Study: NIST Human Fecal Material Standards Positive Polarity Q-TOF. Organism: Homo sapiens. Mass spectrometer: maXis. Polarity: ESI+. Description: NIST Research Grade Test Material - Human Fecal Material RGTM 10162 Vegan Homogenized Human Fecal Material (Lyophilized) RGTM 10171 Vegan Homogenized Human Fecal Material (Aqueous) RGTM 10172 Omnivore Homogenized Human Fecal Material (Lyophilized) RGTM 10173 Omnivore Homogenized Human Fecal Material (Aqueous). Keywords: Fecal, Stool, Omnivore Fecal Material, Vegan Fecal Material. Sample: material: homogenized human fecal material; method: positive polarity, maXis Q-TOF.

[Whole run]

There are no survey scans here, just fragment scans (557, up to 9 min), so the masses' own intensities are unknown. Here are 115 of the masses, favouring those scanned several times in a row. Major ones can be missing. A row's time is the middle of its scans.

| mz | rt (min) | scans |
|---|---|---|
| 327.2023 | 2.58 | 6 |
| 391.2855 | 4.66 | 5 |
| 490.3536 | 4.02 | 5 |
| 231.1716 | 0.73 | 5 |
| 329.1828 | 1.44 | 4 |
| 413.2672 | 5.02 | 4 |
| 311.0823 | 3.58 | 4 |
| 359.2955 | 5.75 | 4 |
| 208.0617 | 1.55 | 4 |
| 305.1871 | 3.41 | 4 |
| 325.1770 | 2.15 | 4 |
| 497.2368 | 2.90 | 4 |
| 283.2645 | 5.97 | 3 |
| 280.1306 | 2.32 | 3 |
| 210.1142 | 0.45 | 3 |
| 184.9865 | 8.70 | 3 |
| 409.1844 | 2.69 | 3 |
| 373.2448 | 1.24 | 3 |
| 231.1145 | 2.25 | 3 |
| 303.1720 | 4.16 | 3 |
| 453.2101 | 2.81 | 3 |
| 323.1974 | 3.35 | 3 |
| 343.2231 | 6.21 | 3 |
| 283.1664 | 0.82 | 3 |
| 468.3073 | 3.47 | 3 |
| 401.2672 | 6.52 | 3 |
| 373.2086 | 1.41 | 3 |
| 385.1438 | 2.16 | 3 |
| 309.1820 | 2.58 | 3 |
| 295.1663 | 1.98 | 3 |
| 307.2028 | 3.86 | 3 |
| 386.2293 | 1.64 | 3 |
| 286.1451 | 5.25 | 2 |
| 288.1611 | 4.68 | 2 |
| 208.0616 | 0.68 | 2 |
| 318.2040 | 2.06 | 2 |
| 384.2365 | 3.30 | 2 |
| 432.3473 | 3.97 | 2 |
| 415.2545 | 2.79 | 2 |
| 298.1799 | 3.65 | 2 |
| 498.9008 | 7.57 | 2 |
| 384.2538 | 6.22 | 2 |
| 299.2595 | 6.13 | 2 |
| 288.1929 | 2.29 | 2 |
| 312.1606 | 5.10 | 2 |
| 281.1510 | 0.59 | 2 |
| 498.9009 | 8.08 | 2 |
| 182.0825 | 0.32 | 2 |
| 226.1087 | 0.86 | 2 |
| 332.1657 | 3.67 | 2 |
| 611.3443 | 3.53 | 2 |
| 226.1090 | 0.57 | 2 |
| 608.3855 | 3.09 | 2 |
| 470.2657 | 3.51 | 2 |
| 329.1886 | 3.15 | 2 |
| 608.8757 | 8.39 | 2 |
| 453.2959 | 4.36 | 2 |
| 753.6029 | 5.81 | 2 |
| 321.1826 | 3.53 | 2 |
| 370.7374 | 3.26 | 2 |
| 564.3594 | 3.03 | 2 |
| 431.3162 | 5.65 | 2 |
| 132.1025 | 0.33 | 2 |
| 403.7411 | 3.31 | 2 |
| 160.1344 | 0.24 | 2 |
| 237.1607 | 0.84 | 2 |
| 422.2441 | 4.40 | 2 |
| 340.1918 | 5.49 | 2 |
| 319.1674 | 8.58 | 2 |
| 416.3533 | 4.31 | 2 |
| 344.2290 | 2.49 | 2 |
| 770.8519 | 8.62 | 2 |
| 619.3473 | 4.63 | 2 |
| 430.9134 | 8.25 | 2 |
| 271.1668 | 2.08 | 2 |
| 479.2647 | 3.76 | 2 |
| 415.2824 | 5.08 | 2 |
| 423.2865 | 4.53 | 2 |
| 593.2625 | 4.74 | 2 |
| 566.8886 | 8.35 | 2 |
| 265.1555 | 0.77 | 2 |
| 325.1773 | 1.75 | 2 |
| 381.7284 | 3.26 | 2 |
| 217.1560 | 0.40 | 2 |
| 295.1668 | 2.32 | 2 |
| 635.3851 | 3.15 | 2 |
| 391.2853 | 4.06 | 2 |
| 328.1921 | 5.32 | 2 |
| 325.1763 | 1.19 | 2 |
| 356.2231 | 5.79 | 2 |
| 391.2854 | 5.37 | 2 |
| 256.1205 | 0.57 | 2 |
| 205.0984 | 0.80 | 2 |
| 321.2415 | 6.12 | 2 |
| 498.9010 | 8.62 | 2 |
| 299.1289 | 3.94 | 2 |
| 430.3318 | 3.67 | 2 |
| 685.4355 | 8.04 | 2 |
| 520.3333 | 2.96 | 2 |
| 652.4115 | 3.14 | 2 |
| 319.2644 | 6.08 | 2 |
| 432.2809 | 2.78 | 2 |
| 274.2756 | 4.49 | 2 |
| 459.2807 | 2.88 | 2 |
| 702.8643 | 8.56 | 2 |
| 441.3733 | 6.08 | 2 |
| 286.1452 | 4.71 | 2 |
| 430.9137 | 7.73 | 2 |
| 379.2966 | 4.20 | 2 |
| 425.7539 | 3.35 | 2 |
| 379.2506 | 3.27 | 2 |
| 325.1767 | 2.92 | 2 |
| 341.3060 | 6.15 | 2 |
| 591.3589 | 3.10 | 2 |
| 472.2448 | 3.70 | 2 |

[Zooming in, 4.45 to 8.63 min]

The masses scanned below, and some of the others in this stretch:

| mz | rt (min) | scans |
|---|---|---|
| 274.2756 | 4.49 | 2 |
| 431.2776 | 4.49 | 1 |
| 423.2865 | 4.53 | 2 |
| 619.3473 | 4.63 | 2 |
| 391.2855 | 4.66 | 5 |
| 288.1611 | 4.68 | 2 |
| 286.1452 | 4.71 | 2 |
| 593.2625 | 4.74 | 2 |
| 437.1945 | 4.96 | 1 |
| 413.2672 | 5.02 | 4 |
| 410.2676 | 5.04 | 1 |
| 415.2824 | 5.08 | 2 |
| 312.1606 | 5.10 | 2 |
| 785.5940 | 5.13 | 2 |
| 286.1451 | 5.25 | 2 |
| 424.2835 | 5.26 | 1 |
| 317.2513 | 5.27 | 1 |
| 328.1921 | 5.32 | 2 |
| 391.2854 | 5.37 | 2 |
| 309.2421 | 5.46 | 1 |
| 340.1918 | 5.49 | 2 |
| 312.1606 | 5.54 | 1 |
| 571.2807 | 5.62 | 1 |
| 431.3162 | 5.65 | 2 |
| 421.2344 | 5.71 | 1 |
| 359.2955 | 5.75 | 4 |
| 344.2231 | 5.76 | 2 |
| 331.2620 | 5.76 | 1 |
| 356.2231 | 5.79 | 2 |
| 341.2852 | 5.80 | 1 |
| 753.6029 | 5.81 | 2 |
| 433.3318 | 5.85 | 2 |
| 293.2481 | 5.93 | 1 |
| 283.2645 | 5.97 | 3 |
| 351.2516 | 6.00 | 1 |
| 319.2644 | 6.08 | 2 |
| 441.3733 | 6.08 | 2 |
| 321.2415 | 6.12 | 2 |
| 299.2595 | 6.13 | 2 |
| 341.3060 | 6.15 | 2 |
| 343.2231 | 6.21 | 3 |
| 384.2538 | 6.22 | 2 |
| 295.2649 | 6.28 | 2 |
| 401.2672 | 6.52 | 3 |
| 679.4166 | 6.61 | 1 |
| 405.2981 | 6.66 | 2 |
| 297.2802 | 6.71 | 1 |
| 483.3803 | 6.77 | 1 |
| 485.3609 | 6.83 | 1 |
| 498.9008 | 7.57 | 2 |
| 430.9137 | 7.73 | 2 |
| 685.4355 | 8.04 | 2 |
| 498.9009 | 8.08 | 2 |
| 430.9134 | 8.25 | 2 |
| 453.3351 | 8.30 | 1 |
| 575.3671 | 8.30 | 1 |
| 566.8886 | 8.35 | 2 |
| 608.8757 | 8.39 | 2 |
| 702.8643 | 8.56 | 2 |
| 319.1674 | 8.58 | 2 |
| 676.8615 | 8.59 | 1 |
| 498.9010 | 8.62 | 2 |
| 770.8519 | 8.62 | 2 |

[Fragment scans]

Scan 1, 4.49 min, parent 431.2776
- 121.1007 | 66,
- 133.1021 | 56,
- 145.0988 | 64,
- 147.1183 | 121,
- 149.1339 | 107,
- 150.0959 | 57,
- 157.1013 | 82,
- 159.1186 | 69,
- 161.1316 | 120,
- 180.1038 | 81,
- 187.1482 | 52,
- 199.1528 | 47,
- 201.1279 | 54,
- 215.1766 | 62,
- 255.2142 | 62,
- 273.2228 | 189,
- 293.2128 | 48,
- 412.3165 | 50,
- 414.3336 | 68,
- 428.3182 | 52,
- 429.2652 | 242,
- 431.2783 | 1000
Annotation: Fragments with one fitting formula: 149.1339 C11H17+, 133.1021 C10H13+.

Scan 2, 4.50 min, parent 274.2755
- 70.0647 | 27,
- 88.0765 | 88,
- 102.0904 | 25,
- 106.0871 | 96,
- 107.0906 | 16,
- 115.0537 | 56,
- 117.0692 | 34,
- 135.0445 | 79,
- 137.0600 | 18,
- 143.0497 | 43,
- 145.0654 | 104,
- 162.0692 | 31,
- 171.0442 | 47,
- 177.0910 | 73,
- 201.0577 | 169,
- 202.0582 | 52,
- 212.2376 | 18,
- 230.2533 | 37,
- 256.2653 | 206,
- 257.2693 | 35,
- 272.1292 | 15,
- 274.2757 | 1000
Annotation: C16H36NO2+; most likely C16H35NO2 as [M+H]+. No structure assigned.

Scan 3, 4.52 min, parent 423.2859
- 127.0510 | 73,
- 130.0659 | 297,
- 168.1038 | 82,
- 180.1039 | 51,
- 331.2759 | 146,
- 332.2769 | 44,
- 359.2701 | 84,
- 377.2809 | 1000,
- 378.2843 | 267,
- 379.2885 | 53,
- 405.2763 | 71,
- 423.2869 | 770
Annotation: C23H39N2O5+; most likely C23H38N2O5 as [M+H]+. No structure assigned.
Peak assignments:
- 423.2869: C23H39N2O5+ precursor
- 405.2763: C23H37N2O4+ (H2O lost)
- 377.2809: C22H37N2O3+ (CH2O2 lost)
- 359.2701: C22H35N2O2+ (CH2O2 + H2O lost)
- 331.2759: C21H35N2O+ (C2H4O4 lost)
- 180.1039: C10H14NO2+
- 168.1038: C9H14NO2+
- 130.0659: C9H8N+
- 127.0510: C5H7N2O2+

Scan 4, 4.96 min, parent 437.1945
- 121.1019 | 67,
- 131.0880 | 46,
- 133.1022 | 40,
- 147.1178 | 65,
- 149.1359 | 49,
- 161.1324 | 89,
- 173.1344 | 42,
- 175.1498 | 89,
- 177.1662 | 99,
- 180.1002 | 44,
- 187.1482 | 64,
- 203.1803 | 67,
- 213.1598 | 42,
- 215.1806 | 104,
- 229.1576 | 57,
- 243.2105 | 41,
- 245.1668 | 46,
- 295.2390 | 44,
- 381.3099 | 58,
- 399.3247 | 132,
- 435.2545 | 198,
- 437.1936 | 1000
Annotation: Fragments with one fitting formula: 147.1178 C11H15+, 133.1022 C10H13+, 121.1019 C9H13+.

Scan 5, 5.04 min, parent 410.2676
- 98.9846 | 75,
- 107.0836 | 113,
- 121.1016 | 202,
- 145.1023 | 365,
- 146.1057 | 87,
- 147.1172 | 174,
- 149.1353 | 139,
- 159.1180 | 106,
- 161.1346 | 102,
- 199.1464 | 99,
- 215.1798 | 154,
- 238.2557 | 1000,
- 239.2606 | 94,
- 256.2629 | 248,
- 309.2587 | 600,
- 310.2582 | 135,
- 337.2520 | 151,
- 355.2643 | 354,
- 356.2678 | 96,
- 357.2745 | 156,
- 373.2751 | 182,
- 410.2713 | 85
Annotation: Fragments with one fitting formula: 159.1180 C12H15+, 145.1023 C11H13+.

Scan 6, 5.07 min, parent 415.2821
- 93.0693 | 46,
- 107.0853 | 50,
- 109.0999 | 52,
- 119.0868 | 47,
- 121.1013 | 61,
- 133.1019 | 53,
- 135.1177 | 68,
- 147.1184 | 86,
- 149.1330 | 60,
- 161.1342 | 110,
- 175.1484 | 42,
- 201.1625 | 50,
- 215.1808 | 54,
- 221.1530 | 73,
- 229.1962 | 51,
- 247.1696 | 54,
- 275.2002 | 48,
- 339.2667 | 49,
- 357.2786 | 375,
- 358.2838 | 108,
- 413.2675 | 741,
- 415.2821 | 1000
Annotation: Ion formula C24H40NaO4+; adduct and structure open.

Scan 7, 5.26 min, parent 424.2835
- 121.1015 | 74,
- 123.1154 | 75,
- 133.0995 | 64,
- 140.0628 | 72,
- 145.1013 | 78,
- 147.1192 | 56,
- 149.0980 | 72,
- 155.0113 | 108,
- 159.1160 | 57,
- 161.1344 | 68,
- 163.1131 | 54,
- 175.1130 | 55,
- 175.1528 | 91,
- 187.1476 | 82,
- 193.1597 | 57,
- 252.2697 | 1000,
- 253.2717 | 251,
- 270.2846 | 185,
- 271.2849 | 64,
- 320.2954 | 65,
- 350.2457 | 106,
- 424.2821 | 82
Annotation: Likely the lipid LPE O-15:1 (C20H42NO6P, [M+H]+).
Peak assignments:
- 424.2821: C20H43NO6P+ precursor
- 350.2457: C17H37NO4P+ (C3H6O2 lost)
- 252.2697: C17H34N+
- 193.1597: C13H21O+
- 187.1476: C14H19+
- 175.1130: C12H15O+
- 163.1131: C11H15O+
- 161.1344: C12H17+
- 159.1160: C12H15+
- 155.0113: C3H8O5P+
- 149.0980: C10H13O+
- 145.1013: C11H13+
- 121.1015: C9H13+

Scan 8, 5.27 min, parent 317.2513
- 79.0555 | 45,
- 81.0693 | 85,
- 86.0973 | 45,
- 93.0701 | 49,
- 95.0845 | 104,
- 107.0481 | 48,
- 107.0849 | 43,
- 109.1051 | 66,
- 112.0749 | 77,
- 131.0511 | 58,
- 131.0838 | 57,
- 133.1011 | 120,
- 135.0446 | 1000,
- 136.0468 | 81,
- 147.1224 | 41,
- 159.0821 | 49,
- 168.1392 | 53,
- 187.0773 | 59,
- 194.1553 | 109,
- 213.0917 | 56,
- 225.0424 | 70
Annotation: Ion formula probably C21H33O2+. This scan alone may not settle the call.
Peak assignments:
- 159.0821: C11H11O+
- 135.0446: C8H7O2+
- 133.1011: C10H13+
- 131.0511: C9H7O+
- 107.0849: C8H11+
- 107.0481: C7H7O+
- 95.0845: C7H11+
- 93.0701: C7H9+
- 81.0693: C6H9+
- 79.0555: C6H7+

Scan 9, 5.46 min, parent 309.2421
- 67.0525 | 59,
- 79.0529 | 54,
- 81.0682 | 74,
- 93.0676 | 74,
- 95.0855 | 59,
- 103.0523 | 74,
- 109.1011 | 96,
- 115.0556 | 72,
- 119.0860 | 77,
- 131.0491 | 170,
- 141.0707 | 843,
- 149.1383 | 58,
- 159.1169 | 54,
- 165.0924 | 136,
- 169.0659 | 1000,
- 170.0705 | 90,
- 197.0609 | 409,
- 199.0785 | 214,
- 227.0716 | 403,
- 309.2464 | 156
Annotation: Ion formula C19H33O3+; adduct and structure open. This scan alone may not settle the call.

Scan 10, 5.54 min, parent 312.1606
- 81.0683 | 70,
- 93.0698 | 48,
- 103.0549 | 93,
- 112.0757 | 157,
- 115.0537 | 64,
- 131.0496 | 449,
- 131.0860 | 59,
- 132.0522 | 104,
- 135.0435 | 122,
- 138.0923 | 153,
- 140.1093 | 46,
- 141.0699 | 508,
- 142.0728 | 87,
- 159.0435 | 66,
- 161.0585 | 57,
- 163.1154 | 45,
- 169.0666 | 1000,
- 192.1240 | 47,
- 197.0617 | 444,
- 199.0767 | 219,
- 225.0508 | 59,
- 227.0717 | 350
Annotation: [M+H]+ of C19H21NO3; best candidate, uncertain: Piperettine, O=C(C=CC=CC=Cc1ccc2c(c1)OCO2)N1CCCCC1. Class: Benzodioxoles.
Peak assignments:
- 227.0717: C14H11O3+ (C5H11N lost)
- 199.0767: C13H11O2+
- 197.0617: C13H9O2+
- 169.0666: C12H9O+
- 159.0435: C10H7O2+
- 141.0699: C11H9+
- 138.0923: C8H12NO+
- 135.0435: C8H7O2+
- 131.0860: C10H11+
- 131.0496: C9H7O+
- 115.0537: C9H7+
- 112.0757: C6H10NO+
- 103.0549: C8H7+
- 93.0698: C7H9+
Structure candidates for C19H21NO3 [M+H]+, most likely first:
- Piperettine, O=C(C=CC=CC=Cc1ccc2c(c1)OCO2)N1CCCCC1: 69%
- something else: 31%

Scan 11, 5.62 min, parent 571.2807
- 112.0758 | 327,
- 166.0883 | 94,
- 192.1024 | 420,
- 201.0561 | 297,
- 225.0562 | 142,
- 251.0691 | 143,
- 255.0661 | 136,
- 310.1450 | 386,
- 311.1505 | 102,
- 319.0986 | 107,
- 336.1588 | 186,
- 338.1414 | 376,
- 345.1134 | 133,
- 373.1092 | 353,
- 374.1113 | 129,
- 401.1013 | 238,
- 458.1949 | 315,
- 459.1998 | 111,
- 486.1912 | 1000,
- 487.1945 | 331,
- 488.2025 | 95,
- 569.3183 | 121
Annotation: [M+H]+ of C34H38N2O6; a weak lead is O=C(C1C=CC(c2ccc3c(c2)OCO3)C(C=Cc2ccc3c(c2)OCO3)C1C(=O)N1CCCCC1)N1CCCCC1 or something close to it. Class: Benzodioxoles.
Peak assignments:
- 486.1912: C29H28NO6+ (C5H11N lost)
- 458.1949: C28H28NO5+
- 401.1013: C24H17O6+
- 373.1092: C23H17O5+
- 345.1134: C22H17O4+
- 338.1414: C20H20NO4+
- 336.1588: C21H22NO3+
- 319.0986: C20H15O4+
- 310.1450: C19H20NO3+
- 255.0661: C15H11O4+
- 225.0562: C14H9O3+
- 201.0561: C12H9O3+
- 192.1024: C11H14NO2+
- 166.0883: C9H12NO2+
- 112.0758: C6H10NO+
Structure candidates for C34H38N2O6 [M+H]+, most likely first:
- O=C(C1C=CC(c2ccc3c(c2)OCO3)C(C=Cc2ccc3c(c2)OCO3)C1C(=O)N1CCCCC1)N1CCCCC1: 29%
- O=C(C1C=CC(c2ccc3c(c2)OCO3)C(C(=O)N2CCCCC2)C1C=Cc1ccc2c(c1)OCO2)N1CCCCC1: 13%
- Pipercyclobutanamide A(rel), O=C(C=CC1C(C=Cc2ccc3c(c2)OCO3)C(C(=O)N2CCCCC2)C1c1ccc2c(c1)OCO2)N1CCCCC1: 5%
- O=C(C=CC1C(c2ccc3c(c2)OCO3)C=CC(C(=O)N2CCCCC2)C1c1ccc2c(c1)OCO2)N1CCCCC1: 5%
- O=C(C1C(C=Cc2ccc3c(c2)OCO3)C(C=Cc2ccc3c(c2)OCO3)C1C(=O)N1CCCCC1)N1CCCCC1: 3%
- something else: 45%

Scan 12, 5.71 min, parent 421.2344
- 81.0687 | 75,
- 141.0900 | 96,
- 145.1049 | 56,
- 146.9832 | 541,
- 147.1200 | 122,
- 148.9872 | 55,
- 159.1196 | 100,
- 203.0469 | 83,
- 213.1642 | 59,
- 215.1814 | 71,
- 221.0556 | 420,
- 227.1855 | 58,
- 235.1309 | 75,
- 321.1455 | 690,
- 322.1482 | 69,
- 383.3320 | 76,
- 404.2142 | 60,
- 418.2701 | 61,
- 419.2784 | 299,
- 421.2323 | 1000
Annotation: [M+Na]+ of C18H39O7P; best candidate, uncertain: Tri(butoxyethyl)phosphate, CCCCOCCOP(=O)(OCCOCCCC)OCCOCCCC. Class: Organic phosphoric acids and derivatives.
Peak assignments:
- 421.2323: C18H39NaO7P+ precursor
- 321.1455: C12H27NaO6P+
- 221.0556: C6H15NaO5P+
- 215.1814: C16H23+
Structure candidates for C18H39O7P [M+Na]+, most likely first:
- Tri(butoxyethyl)phosphate, CCCCOCCOP(=O)(OCCOCCCC)OCCOCCCC: 56%
- tris[2-(2-methylpropoxy)ethyl] phosphate, CC(C)COCCOP(=O)(OCCOCC(C)C)OCCOCC(C)C: 12%
- tris[2-[(2-methylpropan-2-yl)oxy]ethyl] phosphate, CC(C)(C)OCCOP(=O)(OCCOC(C)(C)C)OCCOC(C)(C)C: 7%
- something else: 25%

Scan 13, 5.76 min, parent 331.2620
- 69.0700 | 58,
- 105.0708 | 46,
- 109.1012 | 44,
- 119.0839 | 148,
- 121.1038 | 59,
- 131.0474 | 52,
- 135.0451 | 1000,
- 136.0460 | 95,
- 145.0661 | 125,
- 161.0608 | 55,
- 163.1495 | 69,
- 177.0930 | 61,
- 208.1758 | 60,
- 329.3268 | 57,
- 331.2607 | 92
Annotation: Fragments with one fitting formula: 163.1495 C12H19+, 69.0700 C5H9+. Tentative formulas, best first: C22H35O2+, score 0.21.

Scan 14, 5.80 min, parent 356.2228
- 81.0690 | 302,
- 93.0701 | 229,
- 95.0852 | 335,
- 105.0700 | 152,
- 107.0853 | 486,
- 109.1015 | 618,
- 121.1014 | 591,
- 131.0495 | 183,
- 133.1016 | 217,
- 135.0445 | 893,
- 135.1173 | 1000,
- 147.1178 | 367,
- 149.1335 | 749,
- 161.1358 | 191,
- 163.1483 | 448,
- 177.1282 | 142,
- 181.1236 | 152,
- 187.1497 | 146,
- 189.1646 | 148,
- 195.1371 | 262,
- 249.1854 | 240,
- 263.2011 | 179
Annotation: Ion formula probably C22H30NO3+.
Peak assignments:
- 263.2011: C17H27O2+ (C5H3NO lost)
- 249.1854: C16H25O2+
- 195.1371: C12H19O2+
- 189.1646: C14H21+
- 187.1497: C14H19+
- 181.1236: C11H17O2+
- 177.1282: C12H17O+
- 163.1483: C12H19+
- 149.1335: C11H17+
- 147.1178: C11H15+
- 135.1173: C10H15+
- 135.0445: C8H7O2+
- 133.1016: C10H13+
- 131.0495: C9H7O+
- 121.1014: C9H13+
- 109.1015: C8H13+
- 107.0853: C8H11+
- 105.0700: C8H9+
- 95.0852: C7H11+
- 93.0701: C7H9+
- 81.0690: C6H9+

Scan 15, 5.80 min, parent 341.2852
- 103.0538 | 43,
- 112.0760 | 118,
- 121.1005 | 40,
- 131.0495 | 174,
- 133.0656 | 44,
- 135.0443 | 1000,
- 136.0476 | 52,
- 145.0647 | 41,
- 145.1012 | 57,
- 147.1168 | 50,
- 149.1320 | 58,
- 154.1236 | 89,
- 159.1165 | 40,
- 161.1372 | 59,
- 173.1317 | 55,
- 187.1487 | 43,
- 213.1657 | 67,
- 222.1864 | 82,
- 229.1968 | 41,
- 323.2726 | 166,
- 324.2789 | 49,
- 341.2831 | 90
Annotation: Ion formula C24H37O+; adduct and structure open. Much of the strong signal is not assigned to this ion.

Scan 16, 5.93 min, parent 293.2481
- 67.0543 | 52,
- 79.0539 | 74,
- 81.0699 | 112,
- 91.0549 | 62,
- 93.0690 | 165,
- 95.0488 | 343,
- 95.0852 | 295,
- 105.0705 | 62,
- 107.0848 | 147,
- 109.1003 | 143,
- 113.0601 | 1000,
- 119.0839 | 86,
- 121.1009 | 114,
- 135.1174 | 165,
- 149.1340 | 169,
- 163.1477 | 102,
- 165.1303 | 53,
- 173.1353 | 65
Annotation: C19H33O2+; most likely C19H32O2 as [M+H]+. No structure assigned.
Peak assignments:
- 163.1477: C12H19+
- 149.1340: C11H17+
- 135.1174: C10H15+
- 121.1009: C9H13+
- 113.0601: C6H9O2+
- 109.1003: C8H13+
- 107.0848: C8H11+
- 105.0705: C8H9+
- 95.0852: C7H11+
- 95.0488: C6H7O+
- 93.0690: C7H9+
- 91.0549: C7H7+
- 81.0699: C6H9+
- 79.0539: C6H7+
- 67.0543: C5H7+

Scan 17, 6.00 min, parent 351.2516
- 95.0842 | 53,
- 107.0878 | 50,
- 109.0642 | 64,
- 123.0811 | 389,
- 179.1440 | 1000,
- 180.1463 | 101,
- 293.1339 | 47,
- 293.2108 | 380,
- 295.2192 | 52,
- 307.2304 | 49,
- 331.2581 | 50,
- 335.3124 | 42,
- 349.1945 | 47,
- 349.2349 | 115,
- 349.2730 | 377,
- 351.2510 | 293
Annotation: Tentative formulas, best first: C19H36NaO4+, score 0.11.

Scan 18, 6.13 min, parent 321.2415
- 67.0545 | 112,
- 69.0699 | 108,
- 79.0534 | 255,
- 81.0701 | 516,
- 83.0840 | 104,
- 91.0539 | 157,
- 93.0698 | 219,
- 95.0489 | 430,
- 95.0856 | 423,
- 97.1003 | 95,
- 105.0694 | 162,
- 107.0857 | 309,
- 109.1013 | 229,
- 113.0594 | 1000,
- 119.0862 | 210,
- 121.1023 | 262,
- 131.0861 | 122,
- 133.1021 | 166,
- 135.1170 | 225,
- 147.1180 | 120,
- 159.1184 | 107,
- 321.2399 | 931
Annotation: [M+Na]+ of C18H34O3; best candidate, uncertain: 10-Oxooctadecanoic acid, CCCCCCCCC(=O)CCCCCCCCC(=O)O. This ion alone may not settle the call.
Peak assignments:
- 321.2399: C18H34NaO3+ precursor
- 159.1184: C12H15+
- 147.1180: C11H15+
- 135.1170: C10H15+
- 133.1021: C10H13+
- 131.0861: C10H11+
- 121.1023: C9H13+
- 119.0862: C9H11+
- 113.0594: C6H9O2+
- 109.1013: C8H13+
- 107.0857: C8H11+
- 97.1003: C7H13+
- 95.0856: C7H11+
- 95.0489: C6H7O+
- 93.0698: C7H9+
- 91.0539: C7H7+
- 81.0701: C6H9+
- 69.0699: C5H9+
- 67.0545: C5H7+

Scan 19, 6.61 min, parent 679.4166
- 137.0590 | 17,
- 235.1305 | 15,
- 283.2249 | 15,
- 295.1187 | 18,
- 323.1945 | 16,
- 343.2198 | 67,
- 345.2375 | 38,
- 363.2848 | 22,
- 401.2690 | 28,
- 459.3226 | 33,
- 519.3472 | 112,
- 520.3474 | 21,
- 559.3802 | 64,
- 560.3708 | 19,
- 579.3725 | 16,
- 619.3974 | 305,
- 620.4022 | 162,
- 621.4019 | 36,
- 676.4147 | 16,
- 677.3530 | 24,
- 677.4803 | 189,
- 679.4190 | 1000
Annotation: Ion formula probably C39H60NaO8+.
Peak assignments:
- 679.4190: C39H60NaO8+ precursor
- 619.3974: C37H56NaO6+ (C2H4O2 lost)
- 363.2848: C21H40NaO3+
- 235.1305: C12H20NaO3+

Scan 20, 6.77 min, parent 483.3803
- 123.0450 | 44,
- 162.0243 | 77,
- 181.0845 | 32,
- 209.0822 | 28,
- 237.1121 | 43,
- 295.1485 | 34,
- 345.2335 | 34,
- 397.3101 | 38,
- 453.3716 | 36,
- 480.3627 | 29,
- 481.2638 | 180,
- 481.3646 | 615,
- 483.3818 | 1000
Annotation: Ion formula probably C30H52NaO3+. This scan alone may not settle the call.

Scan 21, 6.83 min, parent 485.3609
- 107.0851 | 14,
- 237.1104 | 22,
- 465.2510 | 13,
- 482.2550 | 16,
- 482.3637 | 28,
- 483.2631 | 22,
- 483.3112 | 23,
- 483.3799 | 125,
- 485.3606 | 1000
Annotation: Ion formula C29H50NaO4+; adduct and structure open. This ion alone may not settle the call.

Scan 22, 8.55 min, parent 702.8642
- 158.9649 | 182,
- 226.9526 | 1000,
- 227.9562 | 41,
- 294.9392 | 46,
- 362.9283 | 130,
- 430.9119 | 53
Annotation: Reads as salt cluster ion.

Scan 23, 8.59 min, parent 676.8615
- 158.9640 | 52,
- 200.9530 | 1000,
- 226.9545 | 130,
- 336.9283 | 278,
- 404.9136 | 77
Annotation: Reads as inorganic or metal-containing ion.

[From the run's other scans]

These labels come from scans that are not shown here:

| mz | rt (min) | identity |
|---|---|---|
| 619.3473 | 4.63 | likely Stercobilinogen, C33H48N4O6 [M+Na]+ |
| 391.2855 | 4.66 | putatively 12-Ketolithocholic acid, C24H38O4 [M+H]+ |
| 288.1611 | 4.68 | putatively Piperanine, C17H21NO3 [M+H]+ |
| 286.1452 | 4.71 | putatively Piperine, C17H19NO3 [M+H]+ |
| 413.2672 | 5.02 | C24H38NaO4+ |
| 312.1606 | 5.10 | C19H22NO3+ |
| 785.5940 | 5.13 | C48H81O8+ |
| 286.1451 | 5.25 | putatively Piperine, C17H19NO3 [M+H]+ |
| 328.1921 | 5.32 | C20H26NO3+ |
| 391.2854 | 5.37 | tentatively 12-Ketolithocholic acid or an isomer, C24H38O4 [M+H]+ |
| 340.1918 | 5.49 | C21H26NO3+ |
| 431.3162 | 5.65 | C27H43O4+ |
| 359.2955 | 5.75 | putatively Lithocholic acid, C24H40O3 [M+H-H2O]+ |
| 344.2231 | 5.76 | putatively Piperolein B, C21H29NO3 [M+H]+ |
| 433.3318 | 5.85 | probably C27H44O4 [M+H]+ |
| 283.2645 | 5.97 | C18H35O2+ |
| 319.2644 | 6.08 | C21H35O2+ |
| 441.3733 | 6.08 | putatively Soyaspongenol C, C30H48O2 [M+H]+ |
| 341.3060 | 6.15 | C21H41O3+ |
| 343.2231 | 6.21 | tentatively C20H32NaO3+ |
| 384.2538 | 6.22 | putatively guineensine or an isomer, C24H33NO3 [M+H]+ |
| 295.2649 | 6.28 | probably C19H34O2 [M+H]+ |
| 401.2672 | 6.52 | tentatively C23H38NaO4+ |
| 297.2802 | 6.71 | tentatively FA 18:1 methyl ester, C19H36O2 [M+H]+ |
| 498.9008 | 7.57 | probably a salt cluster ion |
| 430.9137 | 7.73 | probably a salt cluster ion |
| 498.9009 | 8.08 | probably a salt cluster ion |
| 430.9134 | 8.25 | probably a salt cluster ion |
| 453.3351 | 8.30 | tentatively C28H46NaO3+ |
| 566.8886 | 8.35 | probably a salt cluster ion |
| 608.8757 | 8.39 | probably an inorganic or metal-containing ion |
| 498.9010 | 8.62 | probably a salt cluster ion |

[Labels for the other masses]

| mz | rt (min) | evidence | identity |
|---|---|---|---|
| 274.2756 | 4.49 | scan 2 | probably C16H35NO2 [M+H]+ |
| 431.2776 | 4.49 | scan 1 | no label |
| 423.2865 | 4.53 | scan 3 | probably C23H38N2O5 [M+H]+ |
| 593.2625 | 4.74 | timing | probably [2M+Na]+ of the molecule that gives 286.1452 (putatively Piperine) |
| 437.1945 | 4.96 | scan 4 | no label |
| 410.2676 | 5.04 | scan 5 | no label |
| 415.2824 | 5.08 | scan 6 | probably C24H40NaO4+ |
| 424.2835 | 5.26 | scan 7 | likely LPE O-15:1, C20H42NO6P [M+H]+ |
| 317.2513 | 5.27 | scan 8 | tentatively C21H33O2+ |
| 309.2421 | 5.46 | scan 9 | probably C19H33O3+ |
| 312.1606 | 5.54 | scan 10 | tentatively Piperettine, C19H21NO3 [M+H]+ |
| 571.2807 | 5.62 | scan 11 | tentatively O=C(C1C=CC(c2ccc3c(c2)OCO3)C(C=Cc2ccc3c(c2)OCO3)C1C(=O)N1CCCCC1)N1CCCCC1 or an isomer, C34H38N2O6 [M+H]+ |
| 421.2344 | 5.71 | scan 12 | tentatively Tri(butoxyethyl)phosphate, C18H39O7P [M+Na]+, usually a lab contaminant |
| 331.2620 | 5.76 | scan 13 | no label |
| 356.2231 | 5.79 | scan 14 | tentatively C22H30NO3+ |
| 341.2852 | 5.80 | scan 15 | probably C24H37O+ (the spectrum may be mixed) |
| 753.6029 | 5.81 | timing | probably [2M+H]+ of the molecule that gives 359.2955 (putatively Lithocholic acid) |
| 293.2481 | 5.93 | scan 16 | probably C19H32O2 [M+H]+ |
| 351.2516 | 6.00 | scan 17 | no label |
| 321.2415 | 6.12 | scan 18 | tentatively 10-Oxooctadecanoic acid, C18H34O3 [M+Na]+ |
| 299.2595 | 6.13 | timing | probably [M+H]+ of the molecule that gives 321.2415 (tentatively 10-Oxooctadecanoic acid) |
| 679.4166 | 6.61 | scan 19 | tentatively C39H60NaO8+ |
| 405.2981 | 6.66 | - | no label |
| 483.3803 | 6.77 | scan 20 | tentatively C30H52NaO3+ |
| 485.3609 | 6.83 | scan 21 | probably C29H50NaO4+ |
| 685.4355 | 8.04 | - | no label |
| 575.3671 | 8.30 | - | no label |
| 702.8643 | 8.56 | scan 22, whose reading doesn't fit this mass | no label |
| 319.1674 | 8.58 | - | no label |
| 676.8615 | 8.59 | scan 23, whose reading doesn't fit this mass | no label |
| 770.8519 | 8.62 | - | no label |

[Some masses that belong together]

- At 4.71 min, 2 masses probably come from one molecule, putatively Piperine (C17H19NO3): 286.1452 [M+H]+ and 593.2625 [2M+Na]+.
- At 5.75 min, 2 masses probably come from one molecule, putatively Lithocholic acid (C24H40O3): 359.2955 [M+H-H2O]+ and 753.6029 [2M+H]+.
- At 6.12 min, 2 masses probably come from one molecule, tentatively 10-Oxooctadecanoic acid (C18H34O3): 321.2415 [M+Na]+ and 299.2595 [M+H]+.